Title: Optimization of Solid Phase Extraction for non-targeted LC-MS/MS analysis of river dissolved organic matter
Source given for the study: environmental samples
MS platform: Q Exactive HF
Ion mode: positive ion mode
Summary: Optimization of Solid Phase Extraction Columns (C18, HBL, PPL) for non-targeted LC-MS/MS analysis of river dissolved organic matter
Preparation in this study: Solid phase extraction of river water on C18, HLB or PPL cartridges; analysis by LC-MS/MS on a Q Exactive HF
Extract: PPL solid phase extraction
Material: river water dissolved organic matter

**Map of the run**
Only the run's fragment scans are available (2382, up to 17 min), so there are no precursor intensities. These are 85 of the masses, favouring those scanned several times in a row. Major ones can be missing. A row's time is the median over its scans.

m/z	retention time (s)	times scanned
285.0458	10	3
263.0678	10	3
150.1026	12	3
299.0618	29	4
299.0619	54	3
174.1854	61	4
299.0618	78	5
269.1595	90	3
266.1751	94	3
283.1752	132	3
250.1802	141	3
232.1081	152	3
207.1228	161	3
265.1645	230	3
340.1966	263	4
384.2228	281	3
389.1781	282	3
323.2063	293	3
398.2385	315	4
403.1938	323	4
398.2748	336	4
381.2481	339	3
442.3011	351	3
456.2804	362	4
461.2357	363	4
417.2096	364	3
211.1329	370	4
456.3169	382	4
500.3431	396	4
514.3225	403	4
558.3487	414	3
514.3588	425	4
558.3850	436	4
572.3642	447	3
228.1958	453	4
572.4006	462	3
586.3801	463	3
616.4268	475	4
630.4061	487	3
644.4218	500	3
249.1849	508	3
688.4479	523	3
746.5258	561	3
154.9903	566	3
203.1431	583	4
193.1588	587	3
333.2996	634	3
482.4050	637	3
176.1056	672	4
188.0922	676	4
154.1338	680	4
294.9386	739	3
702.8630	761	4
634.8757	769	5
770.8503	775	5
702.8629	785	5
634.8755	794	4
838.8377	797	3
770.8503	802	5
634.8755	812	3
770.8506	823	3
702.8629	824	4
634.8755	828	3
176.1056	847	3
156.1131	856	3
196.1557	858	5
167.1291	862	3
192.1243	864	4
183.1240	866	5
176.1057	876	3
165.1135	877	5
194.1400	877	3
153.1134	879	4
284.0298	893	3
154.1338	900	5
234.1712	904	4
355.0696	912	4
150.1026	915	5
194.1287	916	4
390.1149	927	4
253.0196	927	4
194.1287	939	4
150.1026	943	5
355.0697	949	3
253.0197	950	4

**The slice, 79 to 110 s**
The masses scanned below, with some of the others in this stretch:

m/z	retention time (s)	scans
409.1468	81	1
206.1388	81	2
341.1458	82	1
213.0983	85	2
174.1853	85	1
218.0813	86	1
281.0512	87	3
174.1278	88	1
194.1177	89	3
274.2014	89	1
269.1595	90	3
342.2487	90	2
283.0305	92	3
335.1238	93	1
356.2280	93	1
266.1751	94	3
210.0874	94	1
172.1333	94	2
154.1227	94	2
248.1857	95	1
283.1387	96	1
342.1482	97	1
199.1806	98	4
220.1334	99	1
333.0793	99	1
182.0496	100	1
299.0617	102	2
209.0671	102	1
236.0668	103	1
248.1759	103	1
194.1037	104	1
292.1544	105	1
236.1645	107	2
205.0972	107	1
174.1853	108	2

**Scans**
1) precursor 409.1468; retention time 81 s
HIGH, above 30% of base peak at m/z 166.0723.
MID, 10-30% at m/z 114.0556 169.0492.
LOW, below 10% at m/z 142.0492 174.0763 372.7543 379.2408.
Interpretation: Small ions: 174.0763 C7H12NO4+, 166.0723 C6H8N5O+, 114.0556 C5H8NO2+. Formula: undetermined. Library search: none.

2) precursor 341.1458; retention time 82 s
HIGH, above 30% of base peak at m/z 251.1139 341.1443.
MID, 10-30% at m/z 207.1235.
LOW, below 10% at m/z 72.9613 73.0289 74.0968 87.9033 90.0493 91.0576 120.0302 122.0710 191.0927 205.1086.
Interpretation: Small ions: 122.0710 C6H8N3+, 74.0968 C4H12N+, 73.0289 C3H5O2+. Formula candidates: C14H21N4O6+, score 0.33. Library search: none.

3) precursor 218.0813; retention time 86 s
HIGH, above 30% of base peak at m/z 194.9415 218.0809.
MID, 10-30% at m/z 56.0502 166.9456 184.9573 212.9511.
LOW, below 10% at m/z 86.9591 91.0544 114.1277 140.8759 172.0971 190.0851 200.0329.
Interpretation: Ion formula probably C12H12NO3+. This ion alone may not settle the call.

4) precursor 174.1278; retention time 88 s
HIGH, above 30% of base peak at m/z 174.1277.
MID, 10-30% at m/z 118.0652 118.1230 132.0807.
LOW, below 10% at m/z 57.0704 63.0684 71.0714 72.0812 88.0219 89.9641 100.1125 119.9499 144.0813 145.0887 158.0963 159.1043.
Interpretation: Tentatively 2,2,4-Trimethyl-1,2-dihydroquinoline, CC1=CC(C)(C)Nc2ccccc21 (C12H15N, [M+H]+).
Annotated peaks: 57.0704 C4H9+ loss of C8H7N; 72.0812 C4H10N+ loss of C8H6; 118.0652 C8H8N+ loss of C4H8; 132.0807 C9H10N+ loss of C3H6; 144.0813 C10H10N+ loss of C2H6; 145.0887 C10H11N+•; 158.0963 C11H12N+ loss of CH4; 159.1043 C11H13N+•; 174.1277 C12H16N+ (precursor)
Ranked candidates for C12H15N [M+H]+: 2,2,4-Trimethyl-1,2-dihydroquinoline, CC1=CC(C)(C)Nc2ccccc21 0.57; 3-(2-methylpropyl)-1H-indole, CC(C)Cc1c[nH]c2ccccc12 0.07; 3-butyl-1H-indole, CCCCc1c[nH]c2ccccc12 0.04; something else 0.32

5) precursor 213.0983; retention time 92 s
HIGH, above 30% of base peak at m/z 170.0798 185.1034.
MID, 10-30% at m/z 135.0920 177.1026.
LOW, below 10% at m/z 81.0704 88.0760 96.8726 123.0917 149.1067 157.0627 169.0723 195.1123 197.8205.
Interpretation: Tentatively CN(C=O)c1c(N)n(C)c(=O)n(C)c1=O (C8H12N4O3, [M+H]+).
Annotated peaks: 88.0760 C4H10NO+ loss of C4H3N3O2; 170.0798 C6H10N4O2+•; 185.1034 C7H13N4O2+ loss of CO
Ranked candidates for C8H12N4O3 [M+H]+: CN(C=O)c1c(N)n(C)c(=O)n(C)c1=O 0.70; something else 0.30

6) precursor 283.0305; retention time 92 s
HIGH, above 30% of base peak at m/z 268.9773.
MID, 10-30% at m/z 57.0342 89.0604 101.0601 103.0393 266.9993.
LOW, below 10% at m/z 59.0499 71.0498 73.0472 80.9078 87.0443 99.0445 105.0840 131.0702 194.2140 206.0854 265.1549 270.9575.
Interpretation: Likely inorganic or metal-containing ion. This scan alone may not settle the call.

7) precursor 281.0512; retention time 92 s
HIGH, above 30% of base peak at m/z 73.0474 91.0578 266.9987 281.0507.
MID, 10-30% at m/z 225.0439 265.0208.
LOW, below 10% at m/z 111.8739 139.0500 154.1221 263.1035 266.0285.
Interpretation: Likely siloxane background ion.

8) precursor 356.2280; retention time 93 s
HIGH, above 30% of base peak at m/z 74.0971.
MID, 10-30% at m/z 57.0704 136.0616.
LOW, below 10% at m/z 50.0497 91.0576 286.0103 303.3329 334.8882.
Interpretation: Small ions: 136.0616 C5H6N5+, 57.0704 C4H9+. Formula: undetermined. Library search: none.

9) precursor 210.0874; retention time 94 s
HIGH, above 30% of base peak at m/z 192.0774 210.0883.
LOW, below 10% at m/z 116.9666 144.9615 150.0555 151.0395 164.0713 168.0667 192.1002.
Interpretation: Likely formula C9H11N3O3 ([M+H]+, ion C9H12N3O3+).
Annotated peaks: 150.0555 C8H8NO2+ loss of CH4N2O; 151.0395 C8H7O3+ loss of CH5N3; 168.0667 C8H10NO3+ loss of CH2N2; 192.0774 C9H10N3O2+ loss of H2O; 210.0883 C9H12N3O3+ (precursor)

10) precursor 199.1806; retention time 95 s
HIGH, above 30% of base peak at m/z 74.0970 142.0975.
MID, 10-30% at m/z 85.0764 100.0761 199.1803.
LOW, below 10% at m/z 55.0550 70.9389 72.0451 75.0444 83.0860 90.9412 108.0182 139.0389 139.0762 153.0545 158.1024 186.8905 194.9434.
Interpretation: Likely formula C11H22N2O ([M+H]+, ion C11H23N2O+).
Annotated peaks: 72.0451 C3H6NO+ loss of C8H17N; 74.0970 C4H12N+ loss of C7H11NO; 83.0860 C6H11+ loss of C5H12N2O; 85.0764 C4H9N2+ loss of C7H14O; 100.0761 C5H10NO+ loss of C6H13N; 199.1803 C11H23N2O+ (precursor)
Ranked candidates for C11H22N2O [M+H]+: 3-cyclohexyl-1,1-diethylurea, CCN(CC)C(=O)NC1CCCCC1 0.48; something else 0.52

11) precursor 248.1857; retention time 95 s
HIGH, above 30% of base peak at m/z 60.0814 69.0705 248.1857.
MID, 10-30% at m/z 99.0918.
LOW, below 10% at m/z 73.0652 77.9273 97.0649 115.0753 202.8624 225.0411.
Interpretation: The ion is C12H26NO4+.
Annotated peaks: 60.0814 C3H10N+ loss of C9H16O4; 69.0705 C5H9+ loss of C7H17NO4; 73.0652 C4H9O+ loss of C8H17NO3; 97.0649 C6H9O+; 115.0753 C6H11O2+ loss of C6H15NO2; 248.1857 C12H26NO4+ (precursor)
Ranked candidates for C12H26NO4 [M]+: C[N+](C)(C)CCCCCC(=O)OCC(O)CO (in silico) 0.11; something else 0.89

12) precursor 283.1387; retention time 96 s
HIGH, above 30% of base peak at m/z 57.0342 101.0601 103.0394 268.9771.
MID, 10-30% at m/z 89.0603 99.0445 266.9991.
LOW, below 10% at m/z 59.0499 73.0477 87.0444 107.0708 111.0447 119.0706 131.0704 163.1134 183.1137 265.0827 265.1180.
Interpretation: Small ions: 131.0704 C6H11O3+, 103.0394 C4H7O3+, 101.0601 C5H9O2+, 89.0603 C4H9O2+, 87.0444 C4H7O2+. Formula: undetermined. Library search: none.

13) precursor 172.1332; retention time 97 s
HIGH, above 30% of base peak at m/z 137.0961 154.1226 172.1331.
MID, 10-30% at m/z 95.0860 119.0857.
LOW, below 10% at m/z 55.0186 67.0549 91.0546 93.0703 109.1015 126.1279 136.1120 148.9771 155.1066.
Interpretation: Level 2: gabapentin | C9H17NO2 | [M+H]+ | NCC1(CC(=O)O)CCCCC1.
Annotated peaks: 55.0186 C3H3O+ loss of C6H15NO; 67.0549 C5H7+ loss of C4H11NO2; 91.0546 C7H7+; 93.0703 C7H9+; 95.0860 C7H11+ loss of C2H7NO2; 109.1015 C8H13+ loss of CH5NO2; 119.0857 C9H11+ loss of 2 H2O + NH3; 126.1279 C8H16N+ loss of CH2O2; 136.1120 C9H14N+ loss of 2 H2O; 137.0961 C9H13O+ loss of H2O + NH3; 154.1226 C9H16NO+ loss of H2O; 155.1066 C9H15O2+ loss of NH3; 172.1331 C9H18NO2+ (precursor)

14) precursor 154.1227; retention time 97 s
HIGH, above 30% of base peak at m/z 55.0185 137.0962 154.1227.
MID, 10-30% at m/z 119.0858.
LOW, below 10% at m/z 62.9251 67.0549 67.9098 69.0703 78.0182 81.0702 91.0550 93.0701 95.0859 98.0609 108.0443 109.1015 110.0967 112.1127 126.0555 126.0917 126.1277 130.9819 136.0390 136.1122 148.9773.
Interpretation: Comes out with scan 13, and the two masses fit one molecule, C9H17NO2, as [M+H]+ there and [M+H-H2O]+ here. The ion is then C9H16NO+.
Annotated peaks: 55.0185 C3H3O+ loss of C6H13N; 67.0549 C5H7+ loss of C4H9NO; 91.0550 C7H7+; 93.0701 C7H9+ loss of C2H7NO; 95.0859 C7H11+ loss of C2H5NO; 109.1015 C8H13+ loss of CH3NO; 110.0967 C7H12N+ loss of C2H4O; 119.0858 C9H11+ loss of H2O + NH3; 126.1277 C8H16N+ loss of CO; 136.1122 C9H14N+ loss of H2O; 137.0962 C9H13O+ loss of NH3; 154.1227 C9H16NO+ (precursor)

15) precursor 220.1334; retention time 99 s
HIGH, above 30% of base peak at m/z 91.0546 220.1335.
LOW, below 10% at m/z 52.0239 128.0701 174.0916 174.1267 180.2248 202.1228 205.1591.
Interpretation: The ion is C13H18NO2+.
Annotated peaks: 91.0546 C7H7+ loss of C6H11NO2; 128.0701 C6H10NO2+ loss of C7H8; 174.0916 C11H12NO+ loss of C2H6O; 202.1228 C13H16NO+ loss of H2O; 220.1335 C13H18NO2+ (precursor)

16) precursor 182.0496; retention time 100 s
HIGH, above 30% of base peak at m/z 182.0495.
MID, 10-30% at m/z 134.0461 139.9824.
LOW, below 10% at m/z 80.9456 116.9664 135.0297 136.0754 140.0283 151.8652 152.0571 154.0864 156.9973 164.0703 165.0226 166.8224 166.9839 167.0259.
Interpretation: Tentatively 6-Methylthioguanine, CSc1nc(N)nc2[nH]cnc12 (C6H7N5S, [M+H]+).

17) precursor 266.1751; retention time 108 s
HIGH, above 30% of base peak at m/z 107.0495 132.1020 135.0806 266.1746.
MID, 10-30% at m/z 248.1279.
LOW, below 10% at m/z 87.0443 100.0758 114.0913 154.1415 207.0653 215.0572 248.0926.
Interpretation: The ion is C15H24NO3+.
Annotated peaks: 87.0443 C4H7O2+ loss of C11H17NO; 100.0758 C5H10NO+ loss of C10H14O2; 107.0495 C7H7O+ loss of C8H17NO2; 114.0913 C6H12NO+ loss of C9H12O2; 132.1020 C6H14NO2+ loss of C9H10O; 135.0806 C9H11O+ loss of C6H13NO2; 266.1746 C15H24NO3+ (precursor)

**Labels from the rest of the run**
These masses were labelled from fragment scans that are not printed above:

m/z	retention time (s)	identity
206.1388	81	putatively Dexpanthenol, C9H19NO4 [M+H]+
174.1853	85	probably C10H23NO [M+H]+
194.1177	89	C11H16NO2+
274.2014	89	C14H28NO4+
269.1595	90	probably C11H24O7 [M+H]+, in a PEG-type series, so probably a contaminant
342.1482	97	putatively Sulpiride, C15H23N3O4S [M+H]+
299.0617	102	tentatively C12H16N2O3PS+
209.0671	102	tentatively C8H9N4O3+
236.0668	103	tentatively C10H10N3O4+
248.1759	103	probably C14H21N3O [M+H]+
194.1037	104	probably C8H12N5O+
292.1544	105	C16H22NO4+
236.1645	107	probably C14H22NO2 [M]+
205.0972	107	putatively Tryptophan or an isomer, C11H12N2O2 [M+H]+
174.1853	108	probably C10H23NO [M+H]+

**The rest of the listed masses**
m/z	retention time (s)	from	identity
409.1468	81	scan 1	not assigned
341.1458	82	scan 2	not assigned
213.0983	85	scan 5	tentatively CN(C=O)c1c(N)n(C)c(=O)n(C)c1=O, C8H12N4O3 [M+H]+
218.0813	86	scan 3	tentatively C12H12NO3+
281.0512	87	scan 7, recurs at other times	probably a siloxane background ion (perhaps background, or a peak's tail)
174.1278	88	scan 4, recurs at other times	tentatively 2,2,4-Trimethyl-1,2-dihydroquinoline, C12H15N [M+H]+, usually a lab contaminant (perhaps background, or a peak's tail)
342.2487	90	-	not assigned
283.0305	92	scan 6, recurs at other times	probably an inorganic or metal-containing ion (perhaps background, or a peak's tail)
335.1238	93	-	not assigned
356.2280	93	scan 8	not assigned
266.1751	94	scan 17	C15H24NO3+
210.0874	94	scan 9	probably C9H11N3O3 [M+H]+
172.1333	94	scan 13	putatively gabapentin, C9H17NO2 [M+H]+
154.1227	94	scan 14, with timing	probably [M+H-H2O]+ of the molecule that gives 172.1333 (putatively gabapentin)
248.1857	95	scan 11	C12H26NO4+
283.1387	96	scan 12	not assigned
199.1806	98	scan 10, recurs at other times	probably C11H22N2O [M+H]+ (perhaps background, or a peak's tail)
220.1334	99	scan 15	C13H18NO2+
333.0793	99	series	likely a PEG-type polymer or detergent, in a series 44.026 Da apart in neutral mass
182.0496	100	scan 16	tentatively 6-Methylthioguanine, C6H7N5S [M+H]+

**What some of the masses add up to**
- At 94 s, 2 masses probably come from one molecule, putatively gabapentin (C9H17NO2): 172.1333 [M+H]+ and 154.1227 [M+H-H2O]+.